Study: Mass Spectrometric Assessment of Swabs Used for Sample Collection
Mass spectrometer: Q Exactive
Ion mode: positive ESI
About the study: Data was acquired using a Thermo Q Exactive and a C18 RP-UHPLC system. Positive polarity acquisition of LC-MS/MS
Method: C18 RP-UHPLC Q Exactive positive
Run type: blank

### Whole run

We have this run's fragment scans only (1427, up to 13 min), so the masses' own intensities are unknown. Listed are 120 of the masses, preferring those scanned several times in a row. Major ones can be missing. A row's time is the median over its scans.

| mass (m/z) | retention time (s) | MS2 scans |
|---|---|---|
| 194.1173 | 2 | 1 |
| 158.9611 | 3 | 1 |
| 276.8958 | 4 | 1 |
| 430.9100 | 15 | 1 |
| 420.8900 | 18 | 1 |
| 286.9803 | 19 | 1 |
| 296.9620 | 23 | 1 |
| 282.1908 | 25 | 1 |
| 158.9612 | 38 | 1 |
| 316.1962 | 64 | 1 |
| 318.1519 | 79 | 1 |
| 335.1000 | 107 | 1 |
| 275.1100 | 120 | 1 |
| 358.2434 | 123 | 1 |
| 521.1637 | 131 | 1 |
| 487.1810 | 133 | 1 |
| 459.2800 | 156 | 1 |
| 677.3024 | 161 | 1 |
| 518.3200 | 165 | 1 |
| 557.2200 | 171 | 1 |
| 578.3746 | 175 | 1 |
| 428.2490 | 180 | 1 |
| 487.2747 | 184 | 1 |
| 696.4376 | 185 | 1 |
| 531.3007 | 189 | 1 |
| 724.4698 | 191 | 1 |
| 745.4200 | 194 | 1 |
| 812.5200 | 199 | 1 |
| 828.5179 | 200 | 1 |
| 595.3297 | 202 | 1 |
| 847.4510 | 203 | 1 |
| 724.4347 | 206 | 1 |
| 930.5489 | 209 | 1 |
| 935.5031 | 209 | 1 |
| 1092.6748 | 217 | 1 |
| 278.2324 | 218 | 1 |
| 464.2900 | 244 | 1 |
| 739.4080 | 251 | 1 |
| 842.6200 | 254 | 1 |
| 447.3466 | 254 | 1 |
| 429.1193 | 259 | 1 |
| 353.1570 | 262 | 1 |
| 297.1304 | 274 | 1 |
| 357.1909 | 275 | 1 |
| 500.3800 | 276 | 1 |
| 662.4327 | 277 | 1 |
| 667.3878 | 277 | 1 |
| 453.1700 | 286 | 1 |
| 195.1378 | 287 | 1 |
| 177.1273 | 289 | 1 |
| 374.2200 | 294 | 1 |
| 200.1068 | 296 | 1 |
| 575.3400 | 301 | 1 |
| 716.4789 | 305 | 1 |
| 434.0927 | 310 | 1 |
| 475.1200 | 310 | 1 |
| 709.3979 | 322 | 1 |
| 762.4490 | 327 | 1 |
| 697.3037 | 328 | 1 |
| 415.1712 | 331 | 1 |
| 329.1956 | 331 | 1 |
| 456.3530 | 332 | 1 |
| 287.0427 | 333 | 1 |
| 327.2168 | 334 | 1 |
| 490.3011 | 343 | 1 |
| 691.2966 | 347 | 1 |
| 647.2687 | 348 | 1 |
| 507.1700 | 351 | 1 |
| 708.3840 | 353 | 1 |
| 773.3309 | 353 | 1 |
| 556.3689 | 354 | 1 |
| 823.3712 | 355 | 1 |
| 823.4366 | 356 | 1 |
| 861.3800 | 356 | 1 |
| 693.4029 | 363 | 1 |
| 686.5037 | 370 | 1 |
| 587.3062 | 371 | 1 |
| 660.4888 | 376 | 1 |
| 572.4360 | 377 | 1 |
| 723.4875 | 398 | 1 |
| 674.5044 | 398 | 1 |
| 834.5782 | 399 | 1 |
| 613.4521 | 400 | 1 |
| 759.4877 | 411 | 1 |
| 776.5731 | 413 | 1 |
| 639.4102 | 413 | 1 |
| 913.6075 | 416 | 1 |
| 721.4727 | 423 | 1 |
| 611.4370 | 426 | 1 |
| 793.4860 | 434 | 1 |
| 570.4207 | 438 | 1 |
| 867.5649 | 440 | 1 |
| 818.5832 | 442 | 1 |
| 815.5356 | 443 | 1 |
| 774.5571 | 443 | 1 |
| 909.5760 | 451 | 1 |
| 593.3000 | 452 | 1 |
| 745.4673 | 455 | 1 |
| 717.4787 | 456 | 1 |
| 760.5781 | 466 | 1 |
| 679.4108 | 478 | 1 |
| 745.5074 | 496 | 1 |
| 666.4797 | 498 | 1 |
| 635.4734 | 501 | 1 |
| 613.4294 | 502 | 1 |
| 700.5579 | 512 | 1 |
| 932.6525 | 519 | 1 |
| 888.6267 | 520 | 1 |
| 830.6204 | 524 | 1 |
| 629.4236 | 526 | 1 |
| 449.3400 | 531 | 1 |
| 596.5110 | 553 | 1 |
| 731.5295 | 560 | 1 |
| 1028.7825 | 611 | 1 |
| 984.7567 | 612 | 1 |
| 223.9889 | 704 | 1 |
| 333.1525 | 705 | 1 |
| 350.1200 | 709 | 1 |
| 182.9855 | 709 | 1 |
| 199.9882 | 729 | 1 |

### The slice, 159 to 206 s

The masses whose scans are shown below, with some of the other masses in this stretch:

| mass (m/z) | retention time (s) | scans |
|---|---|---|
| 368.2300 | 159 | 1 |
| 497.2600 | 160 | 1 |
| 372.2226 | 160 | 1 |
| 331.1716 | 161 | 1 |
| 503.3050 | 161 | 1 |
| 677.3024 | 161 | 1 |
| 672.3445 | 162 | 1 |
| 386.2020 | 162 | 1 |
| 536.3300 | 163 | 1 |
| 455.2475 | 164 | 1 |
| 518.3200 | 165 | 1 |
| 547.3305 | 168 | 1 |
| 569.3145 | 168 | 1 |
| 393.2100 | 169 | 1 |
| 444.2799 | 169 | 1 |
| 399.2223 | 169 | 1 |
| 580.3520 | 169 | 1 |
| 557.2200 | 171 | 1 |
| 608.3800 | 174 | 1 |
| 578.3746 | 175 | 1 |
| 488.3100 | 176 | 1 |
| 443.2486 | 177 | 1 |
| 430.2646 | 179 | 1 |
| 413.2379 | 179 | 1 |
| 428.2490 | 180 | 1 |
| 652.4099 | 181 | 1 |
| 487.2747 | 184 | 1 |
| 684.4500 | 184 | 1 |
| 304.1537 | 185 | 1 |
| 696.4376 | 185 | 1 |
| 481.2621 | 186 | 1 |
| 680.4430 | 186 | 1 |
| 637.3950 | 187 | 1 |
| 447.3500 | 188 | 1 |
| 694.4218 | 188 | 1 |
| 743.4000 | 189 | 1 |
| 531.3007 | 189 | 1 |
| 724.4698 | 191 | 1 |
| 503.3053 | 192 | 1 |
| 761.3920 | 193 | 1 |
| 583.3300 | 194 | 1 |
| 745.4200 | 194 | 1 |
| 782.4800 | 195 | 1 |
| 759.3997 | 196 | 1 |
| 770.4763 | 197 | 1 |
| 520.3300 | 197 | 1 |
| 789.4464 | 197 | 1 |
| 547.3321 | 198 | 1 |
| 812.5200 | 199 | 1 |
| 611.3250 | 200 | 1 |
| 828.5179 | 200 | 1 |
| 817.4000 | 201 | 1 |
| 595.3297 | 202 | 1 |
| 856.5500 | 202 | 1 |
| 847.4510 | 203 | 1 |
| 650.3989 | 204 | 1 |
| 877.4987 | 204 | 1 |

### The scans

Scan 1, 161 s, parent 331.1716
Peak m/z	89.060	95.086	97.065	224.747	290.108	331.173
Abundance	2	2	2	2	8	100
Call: Composition C14H28NaO7+; not identified further. This ion alone may not settle the call.

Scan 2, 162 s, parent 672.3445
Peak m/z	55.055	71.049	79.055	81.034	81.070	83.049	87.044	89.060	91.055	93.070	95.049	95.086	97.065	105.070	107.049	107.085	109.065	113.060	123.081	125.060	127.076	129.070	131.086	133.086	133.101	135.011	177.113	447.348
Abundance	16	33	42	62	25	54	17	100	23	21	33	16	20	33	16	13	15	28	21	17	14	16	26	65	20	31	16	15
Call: Fragments with one fitting formula: 131.086 C10H11+, 129.070 C10H9+, 107.085 C8H11+, 105.070 C8H9+, 95.086 C7H11+, 93.070 C7H9+, 91.055 C7H7+, 89.060 C4H9O2+, 87.044 C4H7O2+, 81.070 C6H9+, 79.055 C6H7+, 55.055 C4H7+.

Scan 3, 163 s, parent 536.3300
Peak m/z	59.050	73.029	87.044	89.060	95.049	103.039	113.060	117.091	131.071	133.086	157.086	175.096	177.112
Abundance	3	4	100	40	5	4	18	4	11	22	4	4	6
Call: C22H50NO13+; most likely C22H46O13 as [M+NH4]+. No structure assigned. Confidence 0.84.
Peak formulas, by exact mass: m/z 73.029 C3H5O2+ | m/z 87.044 C4H7O2+ | m/z 89.060 C4H9O2+ | m/z 95.049 C6H7O+ | m/z 103.039 C4H7O3+ | m/z 113.060 C6H9O2+ | m/z 117.091 C6H13O2+ | m/z 131.071 C6H11O3+

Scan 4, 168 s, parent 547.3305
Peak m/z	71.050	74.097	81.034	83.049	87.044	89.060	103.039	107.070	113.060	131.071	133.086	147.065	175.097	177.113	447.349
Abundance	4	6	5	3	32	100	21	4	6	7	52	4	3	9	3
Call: [M+H]+ of C24H50O13; probably dodecaethylene glycol, OCCOCCOCCOCCOCCOCCOCCOCCOCCOCCOCCOCCO or a near isomer. Confidence 0.79. Likely class: Organooxygen compounds.
Peak formulas, by exact mass: m/z 71.050 C4H7O+ | m/z 81.034 C5H5O+ | m/z 87.044 C4H7O2+ | m/z 89.060 C4H9O2+ | m/z 103.039 C4H7O3+ | m/z 113.060 C6H9O2+ | m/z 131.071 C6H11O3+
Candidates for C24H50O13 [M+H]+, with the chance of each: dodecaethylene glycol, OCCOCCOCCOCCOCCOCCOCCOCCOCCOCCOCCOCCO (41%) | not listed (59%)

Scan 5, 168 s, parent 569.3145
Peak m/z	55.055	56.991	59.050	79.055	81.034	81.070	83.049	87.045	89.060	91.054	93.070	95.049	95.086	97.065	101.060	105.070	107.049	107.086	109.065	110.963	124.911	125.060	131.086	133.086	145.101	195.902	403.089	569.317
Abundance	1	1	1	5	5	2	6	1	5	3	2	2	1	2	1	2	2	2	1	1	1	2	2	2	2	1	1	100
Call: Appears at about the same time as scan 4, and the two masses fit one molecule, C24H50O13, as [M+H]+ there and [M+Na]+ here. Likely dodecaethylene glycol, OCCOCCOCCOCCOCCOCCOCCOCCOCCOCCOCCOCCO (C24H50O13, [M+Na]+). Confidence 0.78. Likely class: Organooxygen compounds. This ion alone may not settle the call.
Peak formulas, by exact mass: m/z 55.055 C4H7+ | m/z 59.050 C3H7O+ | m/z 79.055 C6H7+ | m/z 81.034 C5H5O+ | m/z 81.070 C6H9+ | m/z 83.049 C5H7O+ | m/z 87.045 C4H7O2+ | m/z 89.060 C4H9O2+ from *CCOCCO | m/z 91.054 C7H7+ | m/z 93.070 C7H9+ | m/z 95.049 C6H7O+ | m/z 95.086 C7H11+ | m/z 97.065 C6H9O+ | m/z 101.060 C5H9O2+ | m/z 105.070 C8H9+ | m/z 107.049 C7H7O+ | m/z 107.086 C8H11+ | m/z 109.065 C7H9O+ | m/z 125.060 C7H9O2+ | m/z 131.086 C10H11+ | m/z 145.101 C11H13+ | m/z 569.317 C24H50NaO13+ (precursor)

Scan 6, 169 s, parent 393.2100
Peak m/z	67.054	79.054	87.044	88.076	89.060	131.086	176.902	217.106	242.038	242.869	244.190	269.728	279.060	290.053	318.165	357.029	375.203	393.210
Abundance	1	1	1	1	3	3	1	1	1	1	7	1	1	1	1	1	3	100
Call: Fragments with one fitting formula: 131.086 C10H11+, 89.060 C4H9O2+, 88.076 C4H10NO+, 87.044 C4H7O2+, 79.054 C6H7+, 67.054 C5H7+. Candidate ion formulas, none certain: C17H30N4NaO5+ 0.10.

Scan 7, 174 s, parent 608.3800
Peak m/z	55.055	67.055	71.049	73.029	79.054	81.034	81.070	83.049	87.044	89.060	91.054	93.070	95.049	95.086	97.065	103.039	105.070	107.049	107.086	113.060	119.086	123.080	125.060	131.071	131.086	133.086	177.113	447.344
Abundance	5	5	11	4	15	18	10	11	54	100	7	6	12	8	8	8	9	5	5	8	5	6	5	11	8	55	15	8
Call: Fragments with one fitting formula: 131.086 C10H11+, 131.071 C6H11O3+, 107.086 C8H11+, 105.070 C8H9+, 103.039 C4H7O3+, 95.086 C7H11+, 93.070 C7H9+, 91.054 C7H7+, 89.060 C4H9O2+, 87.044 C4H7O2+, 81.070 C6H9+, 79.054 C6H7+, 55.055 C4H7+. Candidate ion formulas, none certain: C33H54NO9+ 0.27. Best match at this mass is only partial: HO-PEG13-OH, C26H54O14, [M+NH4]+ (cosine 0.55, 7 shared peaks).

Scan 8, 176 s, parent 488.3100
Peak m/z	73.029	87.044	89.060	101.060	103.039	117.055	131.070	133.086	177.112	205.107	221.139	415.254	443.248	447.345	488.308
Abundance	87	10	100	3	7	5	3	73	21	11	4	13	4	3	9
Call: C21H46NO11+; most likely C21H42O11 as [M+NH4]+. No structure assigned. Confidence 0.71.
Peak formulas, by exact mass: m/z 73.029 C3H5O2+ | m/z 87.044 C4H7O2+ | m/z 89.060 C4H9O2+ | m/z 103.039 C4H7O3+ | m/z 117.055 C5H9O3+ | m/z 205.107 C9H17O5+ | m/z 415.254 C18H39O10+ (C3H7NO lost) | m/z 443.248 C19H39O11+ (C2H7N lost) | m/z 488.308 C21H46NO11+ (precursor)
Candidates, with the chance of each: CCOC(=O)CCOCCOCCOCCOCCOCCOCCOCCOCCO as [M+NH4]+ (27%) | OCCOCCOCCOCCOCCOCCOCCOCCOCCOCC1CO1 as [M+NH4]+ (7%) | NCOCCOCCOCCOCCOCCOCCOCCOCCOCCOCCO as [M+H]+ (3%) | O=CCCOCCOCCOCCOCCOCCOCCOCCOCCOCCO as [M+NH4]+ (in silico) (3%) | not listed (60%)

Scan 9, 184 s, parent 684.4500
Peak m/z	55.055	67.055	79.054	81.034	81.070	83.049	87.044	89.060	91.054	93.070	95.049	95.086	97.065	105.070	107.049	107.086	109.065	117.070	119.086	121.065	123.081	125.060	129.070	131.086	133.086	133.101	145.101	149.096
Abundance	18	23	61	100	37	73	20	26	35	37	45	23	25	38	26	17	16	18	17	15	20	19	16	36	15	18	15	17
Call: Fragments with one fitting formula: 145.101 C11H13+, 131.086 C10H11+, 129.070 C10H9+, 119.086 C9H11+, 117.070 C9H9+, 107.086 C8H11+, 105.070 C8H9+, 95.086 C7H11+, 93.070 C7H9+, 91.054 C7H7+, 89.060 C4H9O2+, 87.044 C4H7O2+, 81.070 C6H9+, 79.054 C6H7+, 67.055 C5H7+, 55.055 C4H7+.

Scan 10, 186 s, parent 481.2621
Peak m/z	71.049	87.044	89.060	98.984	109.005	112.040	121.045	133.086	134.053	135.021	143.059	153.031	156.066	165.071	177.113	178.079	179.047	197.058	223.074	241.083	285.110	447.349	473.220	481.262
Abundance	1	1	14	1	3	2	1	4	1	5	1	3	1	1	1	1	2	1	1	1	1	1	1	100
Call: Fragments with one fitting formula: 112.040 C5H6NO2+, 89.060 C4H9O2+, 87.044 C4H7O2+.

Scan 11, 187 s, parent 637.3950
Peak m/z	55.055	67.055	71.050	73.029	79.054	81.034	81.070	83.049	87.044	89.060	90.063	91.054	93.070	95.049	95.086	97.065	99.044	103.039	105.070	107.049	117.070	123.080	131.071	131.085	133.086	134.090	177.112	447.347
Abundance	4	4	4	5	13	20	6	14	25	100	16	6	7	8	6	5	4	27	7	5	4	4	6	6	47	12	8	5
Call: Fragments with one fitting formula: 131.085 C10H11+, 105.070 C8H9+, 103.039 C4H7O3+, 95.086 C7H11+, 93.070 C7H9+, 91.054 C7H7+, 89.060 C4H9O2+, 87.044 C4H7O2+, 81.070 C6H9+, 79.054 C6H7+. Candidate ion formulas, none certain: C35H57O10+ 0.17.

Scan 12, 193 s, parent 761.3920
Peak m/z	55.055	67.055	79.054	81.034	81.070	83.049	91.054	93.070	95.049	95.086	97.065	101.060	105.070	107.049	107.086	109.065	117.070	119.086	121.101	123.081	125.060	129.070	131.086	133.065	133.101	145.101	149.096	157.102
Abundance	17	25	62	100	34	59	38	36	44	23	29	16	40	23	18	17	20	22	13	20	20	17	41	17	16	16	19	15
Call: Likely HO-PEG16-OH, OCCOCCOCCOCCOCCOCCOCCOCCOCCOCCOCCOCCOCCOCCOCCOCCO (C32H66O17, [M+K]+). Confidence 0.73. Likely class: Organooxygen compounds. This ion alone may not settle the call.
Peak formulas, by exact mass: m/z 55.055 C4H7+ | m/z 67.055 C5H7+ | m/z 79.054 C6H7+ | m/z 81.034 C5H5O+ | m/z 81.070 C6H9+ | m/z 83.049 C5H7O+ | m/z 91.054 C7H7+ | m/z 93.070 C7H9+ | m/z 95.049 C6H7O+ | m/z 95.086 C7H11+ | m/z 97.065 C6H9O+ | m/z 101.060 C5H9O2+ | m/z 105.070 C8H9+ | m/z 107.049 C7H7O+ | m/z 107.086 C8H11+ | m/z 109.065 C7H9O+ | m/z 117.070 C9H9+ | m/z 119.086 C9H11+ | m/z 121.101 C9H13+ | m/z 123.081 C8H11O+ | m/z 125.060 C7H9O2+ | m/z 129.070 C10H9+ | m/z 131.086 C10H11+ | m/z 133.065 C9H9O+ | m/z 145.101 C11H13+ | m/z 149.096 C10H13O+ | m/z 157.102 C12H13+

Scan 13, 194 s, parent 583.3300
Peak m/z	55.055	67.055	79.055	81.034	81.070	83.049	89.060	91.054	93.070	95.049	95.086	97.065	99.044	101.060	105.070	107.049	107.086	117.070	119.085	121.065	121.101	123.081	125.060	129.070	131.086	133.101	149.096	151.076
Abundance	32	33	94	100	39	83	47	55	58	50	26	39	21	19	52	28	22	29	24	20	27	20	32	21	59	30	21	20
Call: Fragments with one fitting formula: 131.086 C10H11+, 129.070 C10H9+, 121.101 C9H13+, 119.085 C9H11+, 117.070 C9H9+, 107.086 C8H11+, 105.070 C8H9+, 95.086 C7H11+, 93.070 C7H9+, 91.054 C7H7+, 89.060 C4H9O2+, 81.070 C6H9+, 79.055 C6H7+, 67.055 C5H7+, 55.055 C4H7+. Candidate ion formulas, none certain: C27H51O13+ 0.11.

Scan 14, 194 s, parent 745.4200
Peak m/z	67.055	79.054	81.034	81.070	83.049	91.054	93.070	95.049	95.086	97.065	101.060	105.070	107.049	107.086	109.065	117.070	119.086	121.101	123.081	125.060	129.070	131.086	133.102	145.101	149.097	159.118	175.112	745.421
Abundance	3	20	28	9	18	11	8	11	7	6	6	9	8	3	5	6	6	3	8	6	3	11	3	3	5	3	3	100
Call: Elutes with scan 12, and together they fit one molecule, C32H66O17, as [M+K]+ there and [M+Na]+ here. Likely HO-PEG16-OH, OCCOCCOCCOCCOCCOCCOCCOCCOCCOCCOCCOCCOCCOCCOCCOCCO (C32H66O17, [M+Na]+). Confidence 0.78. Likely class: Organooxygen compounds. This ion alone may not settle the call.
Peak formulas, by exact mass: m/z 67.055 C5H7+ | m/z 79.054 C6H7+ | m/z 81.034 C5H5O+ | m/z 81.070 C6H9+ | m/z 83.049 C5H7O+ | m/z 91.054 C7H7+ | m/z 93.070 C7H9+ | m/z 95.049 C6H7O+ | m/z 95.086 C7H11+ | m/z 97.065 C6H9O+ | m/z 101.060 C5H9O2+ | m/z 105.070 C8H9+ | m/z 107.049 C7H7O+ | m/z 107.086 C8H11+ | m/z 109.065 C7H9O+ | m/z 117.070 C9H9+ | m/z 119.086 C9H11+ | m/z 121.101 C9H13+ | m/z 123.081 C8H11O+ | m/z 125.060 C7H9O2+ | m/z 129.070 C10H9+ | m/z 131.086 C10H11+ | m/z 145.101 C11H13+ | m/z 149.097 C10H13O+ | m/z 159.118 C12H15+ | m/z 175.112 C12H15O+ | m/z 745.421 C32H66NaO17+ (precursor)

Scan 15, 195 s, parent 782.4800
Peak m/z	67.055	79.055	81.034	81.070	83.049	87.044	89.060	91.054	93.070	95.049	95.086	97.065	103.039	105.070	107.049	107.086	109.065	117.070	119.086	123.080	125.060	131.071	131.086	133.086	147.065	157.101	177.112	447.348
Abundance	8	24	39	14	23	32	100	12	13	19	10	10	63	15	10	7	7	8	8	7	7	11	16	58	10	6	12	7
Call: Fragments with one fitting formula: 157.101 C12H13+, 131.086 C10H11+, 131.071 C6H11O3+, 119.086 C9H11+, 117.070 C9H9+, 107.086 C8H11+, 105.070 C8H9+, 103.039 C4H7O3+, 95.086 C7H11+, 93.070 C7H9+, 91.054 C7H7+, 89.060 C4H9O2+, 87.044 C4H7O2+, 81.070 C6H9+, 79.055 C6H7+, 67.055 C5H7+.

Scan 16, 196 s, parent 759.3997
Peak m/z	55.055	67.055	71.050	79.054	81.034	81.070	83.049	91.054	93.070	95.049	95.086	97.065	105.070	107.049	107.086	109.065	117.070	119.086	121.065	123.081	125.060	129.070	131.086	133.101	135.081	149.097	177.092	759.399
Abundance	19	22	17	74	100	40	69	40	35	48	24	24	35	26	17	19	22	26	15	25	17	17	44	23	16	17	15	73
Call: Fragments with one fitting formula: 149.097 C10H13O+, 131.086 C10H11+, 129.070 C10H9+, 125.060 C7H9O2+, 119.086 C9H11+, 117.070 C9H9+, 107.086 C8H11+, 105.070 C8H9+, 95.086 C7H11+, 93.070 C7H9+, 91.054 C7H7+, 81.070 C6H9+, 79.054 C6H7+, 71.050 C4H7O+, 67.055 C5H7+, 55.055 C4H7+. Candidate ion formulas, none certain: C34H63O18+ 0.18.

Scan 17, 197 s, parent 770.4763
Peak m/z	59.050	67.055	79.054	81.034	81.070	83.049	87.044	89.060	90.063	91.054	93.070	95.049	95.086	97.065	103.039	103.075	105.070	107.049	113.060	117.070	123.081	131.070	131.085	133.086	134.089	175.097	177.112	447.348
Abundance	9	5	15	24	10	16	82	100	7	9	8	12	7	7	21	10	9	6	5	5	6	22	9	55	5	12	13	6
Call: Ion formula probably C33H72NO18+. Confidence 0.62.
Peak formulas, by exact mass: m/z 59.050 C3H7O+ | m/z 67.055 C5H7+ | m/z 79.054 C6H7+ | m/z 81.034 C5H5O+ | m/z 81.070 C6H9+ | m/z 83.049 C5H7O+ | m/z 87.044 C4H7O2+ | m/z 89.060 C4H9O2+ | m/z 91.054 C7H7+ | m/z 93.070 C7H9+ | m/z 95.049 C6H7O+ | m/z 95.086 C7H11+ | m/z 97.065 C6H9O+ | m/z 103.039 C4H7O3+ | m/z 103.075 C5H11O2+ | m/z 105.070 C8H9+ | m/z 107.049 C7H7O+ | m/z 113.060 C6H9O2+ | m/z 117.070 C9H9+ | m/z 123.081 C8H11O+ | m/z 131.070 C6H11O3+ | m/z 131.085 C10H11+ | m/z 175.097 C8H15O4+

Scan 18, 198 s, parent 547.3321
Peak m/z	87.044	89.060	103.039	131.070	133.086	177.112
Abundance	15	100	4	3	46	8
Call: [M+H]+ of C24H50O13; probably dodecaethylene glycol, OCCOCCOCCOCCOCCOCCOCCOCCOCCOCCOCCOCCO or a near isomer. Confidence 0.81.
Peak formulas, by exact mass: m/z 87.044 C4H7O2+ | m/z 89.060 C4H9O2+
Candidates for C24H50O13 [M+H]+, with the chance of each: dodecaethylene glycol, OCCOCCOCCOCCOCCOCCOCCOCCOCCOCCOCCOCCO (41%) | not listed (59%)

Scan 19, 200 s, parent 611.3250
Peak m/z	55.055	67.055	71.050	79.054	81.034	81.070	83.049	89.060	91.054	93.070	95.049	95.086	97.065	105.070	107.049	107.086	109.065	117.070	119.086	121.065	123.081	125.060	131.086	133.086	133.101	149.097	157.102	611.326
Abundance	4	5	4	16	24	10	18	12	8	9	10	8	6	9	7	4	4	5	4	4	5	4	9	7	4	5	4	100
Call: Fragments with one fitting formula: 157.102 C12H13+, 131.086 C10H11+, 125.060 C7H9O2+, 119.086 C9H11+, 117.070 C9H9+, 107.086 C8H11+, 105.070 C8H9+, 95.086 C7H11+, 93.070 C7H9+, 91.054 C7H7+, 89.060 C4H9O2+, 81.070 C6H9+, 79.054 C6H7+, 67.055 C5H7+, 55.055 C4H7+. Candidate ion formulas, none certain: C28H51O14+ 0.22.

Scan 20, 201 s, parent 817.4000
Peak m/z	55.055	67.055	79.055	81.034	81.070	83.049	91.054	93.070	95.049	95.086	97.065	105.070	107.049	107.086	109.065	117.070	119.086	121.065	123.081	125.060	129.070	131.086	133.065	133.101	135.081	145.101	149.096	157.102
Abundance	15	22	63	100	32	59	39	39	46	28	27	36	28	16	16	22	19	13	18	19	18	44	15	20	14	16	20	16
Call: Fragments with one fitting formula: 157.102 C12H13+, 145.101 C11H13+, 131.086 C10H11+, 129.070 C10H9+, 119.086 C9H11+, 117.070 C9H9+, 107.086 C8H11+, 105.070 C8H9+, 95.086 C7H11+, 93.070 C7H9+, 91.054 C7H7+, 81.070 C6H9+, 79.055 C6H7+, 67.055 C5H7+, 55.055 C4H7+. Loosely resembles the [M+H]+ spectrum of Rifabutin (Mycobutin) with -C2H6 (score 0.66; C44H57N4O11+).

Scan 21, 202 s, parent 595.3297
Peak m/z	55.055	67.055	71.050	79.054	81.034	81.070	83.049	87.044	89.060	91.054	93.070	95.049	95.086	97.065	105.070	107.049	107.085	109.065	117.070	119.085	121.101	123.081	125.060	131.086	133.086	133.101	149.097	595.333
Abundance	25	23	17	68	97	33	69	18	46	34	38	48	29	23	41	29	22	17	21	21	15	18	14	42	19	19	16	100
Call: Fragments with one fitting formula: 149.097 C10H13O+, 131.086 C10H11+, 121.101 C9H13+, 119.085 C9H11+, 117.070 C9H9+, 107.085 C8H11+, 105.070 C8H9+, 95.086 C7H11+, 93.070 C7H9+, 91.054 C7H7+, 89.060 C4H9O2+, 87.044 C4H7O2+, 81.070 C6H9+, 79.054 C6H7+, 71.050 C4H7O+, 67.055 C5H7+, 55.055 C4H7+. Candidate ion formulas, none certain: C28H51O13+ 0.18.

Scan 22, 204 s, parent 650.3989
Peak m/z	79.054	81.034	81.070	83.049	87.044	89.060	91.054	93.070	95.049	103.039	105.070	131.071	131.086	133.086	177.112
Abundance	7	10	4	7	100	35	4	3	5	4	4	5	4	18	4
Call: Fragments with one fitting formula: 89.060 C4H9O2+, 87.044 C4H7O2+, 79.054 C6H7+.

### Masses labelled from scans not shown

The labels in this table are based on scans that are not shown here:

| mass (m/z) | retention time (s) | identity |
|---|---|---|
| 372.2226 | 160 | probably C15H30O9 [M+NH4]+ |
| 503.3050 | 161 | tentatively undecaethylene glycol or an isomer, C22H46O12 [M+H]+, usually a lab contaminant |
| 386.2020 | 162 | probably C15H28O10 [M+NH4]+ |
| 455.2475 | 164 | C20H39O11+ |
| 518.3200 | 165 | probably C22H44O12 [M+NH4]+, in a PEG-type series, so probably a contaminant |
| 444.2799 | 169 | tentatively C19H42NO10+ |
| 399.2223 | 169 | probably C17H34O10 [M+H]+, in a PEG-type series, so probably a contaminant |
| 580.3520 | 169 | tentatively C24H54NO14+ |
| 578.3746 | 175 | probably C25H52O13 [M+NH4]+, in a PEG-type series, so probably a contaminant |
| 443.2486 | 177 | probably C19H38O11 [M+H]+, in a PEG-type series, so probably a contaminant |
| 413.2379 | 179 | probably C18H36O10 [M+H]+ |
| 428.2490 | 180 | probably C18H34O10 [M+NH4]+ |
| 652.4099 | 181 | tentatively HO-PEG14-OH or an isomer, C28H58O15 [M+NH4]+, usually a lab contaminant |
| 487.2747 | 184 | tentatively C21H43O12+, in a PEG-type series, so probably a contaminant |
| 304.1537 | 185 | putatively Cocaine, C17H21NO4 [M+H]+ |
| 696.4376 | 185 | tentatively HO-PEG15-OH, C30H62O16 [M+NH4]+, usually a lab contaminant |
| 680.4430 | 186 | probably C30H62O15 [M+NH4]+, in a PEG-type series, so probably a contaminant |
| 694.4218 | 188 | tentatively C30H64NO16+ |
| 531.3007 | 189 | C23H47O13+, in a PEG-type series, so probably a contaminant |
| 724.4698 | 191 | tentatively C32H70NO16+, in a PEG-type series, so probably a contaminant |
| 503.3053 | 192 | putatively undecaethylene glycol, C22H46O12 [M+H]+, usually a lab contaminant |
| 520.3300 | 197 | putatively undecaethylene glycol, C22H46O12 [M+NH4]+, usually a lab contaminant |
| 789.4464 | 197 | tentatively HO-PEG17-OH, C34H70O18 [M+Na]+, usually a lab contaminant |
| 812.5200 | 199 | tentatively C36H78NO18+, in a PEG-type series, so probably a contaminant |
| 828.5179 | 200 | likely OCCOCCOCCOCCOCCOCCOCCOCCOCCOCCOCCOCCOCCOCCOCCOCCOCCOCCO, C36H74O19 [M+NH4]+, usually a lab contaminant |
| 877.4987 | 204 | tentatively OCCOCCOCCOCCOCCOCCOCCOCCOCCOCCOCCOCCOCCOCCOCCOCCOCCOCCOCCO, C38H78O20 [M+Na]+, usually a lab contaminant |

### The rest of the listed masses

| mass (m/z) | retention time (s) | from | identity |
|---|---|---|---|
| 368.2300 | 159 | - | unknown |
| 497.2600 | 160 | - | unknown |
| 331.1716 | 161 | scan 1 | probably C14H28NaO7+ |
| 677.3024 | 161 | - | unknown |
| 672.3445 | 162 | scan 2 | unknown |
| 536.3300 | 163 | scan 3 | probably C22H46O13 [M+NH4]+ |
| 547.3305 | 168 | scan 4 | likely dodecaethylene glycol or an isomer, C24H50O13 [M+H]+, usually a lab contaminant |
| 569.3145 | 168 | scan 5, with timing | probably [M+Na]+ of the molecule that gives 547.3305 (likely dodecaethylene glycol or an isomer), usually a lab contaminant |
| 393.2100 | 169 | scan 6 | unknown |
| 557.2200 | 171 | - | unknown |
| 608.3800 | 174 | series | probably an ethoxylated polymer, one of a series 44.026 Da apart in neutral mass |
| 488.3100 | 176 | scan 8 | probably C21H42O11 [M+NH4]+ |
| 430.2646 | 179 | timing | probably [M+NH4]+ of the molecule that gives 413.2379 (C18H36O10) |
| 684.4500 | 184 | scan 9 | unknown |
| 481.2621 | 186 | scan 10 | unknown |
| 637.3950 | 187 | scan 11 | unknown |
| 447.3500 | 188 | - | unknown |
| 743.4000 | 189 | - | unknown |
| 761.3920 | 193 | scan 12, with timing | probably [M+K]+ of the molecule that gives 745.4200 (likely HO-PEG16-OH), usually a lab contaminant |
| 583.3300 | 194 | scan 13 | unknown |
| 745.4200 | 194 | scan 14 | likely HO-PEG16-OH, C32H66O17 [M+Na]+, usually a lab contaminant |
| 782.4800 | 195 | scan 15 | unknown |
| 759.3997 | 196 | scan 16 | unknown |
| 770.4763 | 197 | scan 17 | tentatively C33H72NO18+ |
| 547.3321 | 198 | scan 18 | likely dodecaethylene glycol or an isomer, C24H50O13 [M+H]+, usually a lab contaminant |
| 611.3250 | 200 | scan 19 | unknown |
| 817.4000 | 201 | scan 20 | unknown |
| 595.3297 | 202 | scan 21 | unknown |
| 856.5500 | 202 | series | probably an ethoxylated polymer, one of a series 44.026 Da apart in neutral mass |
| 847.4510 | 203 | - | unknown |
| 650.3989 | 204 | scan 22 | unknown |

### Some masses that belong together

- At 168 s, 2 masses probably come from one molecule, likely dodecaethylene glycol or an isomer (C24H50O13), usually a lab contaminant: 547.3305 [M+H]+ and 569.3145 [M+Na]+.
- At 179 s, 2 masses probably come from one molecule, C18H36O10: 413.2379 [M+H]+ and 430.2646 [M+NH4]+.
- At 194 s, 2 masses probably come from one molecule, likely HO-PEG16-OH (C32H66O17), usually a lab contaminant: 745.4200 [M+Na]+ and 761.3920 [M+K]+.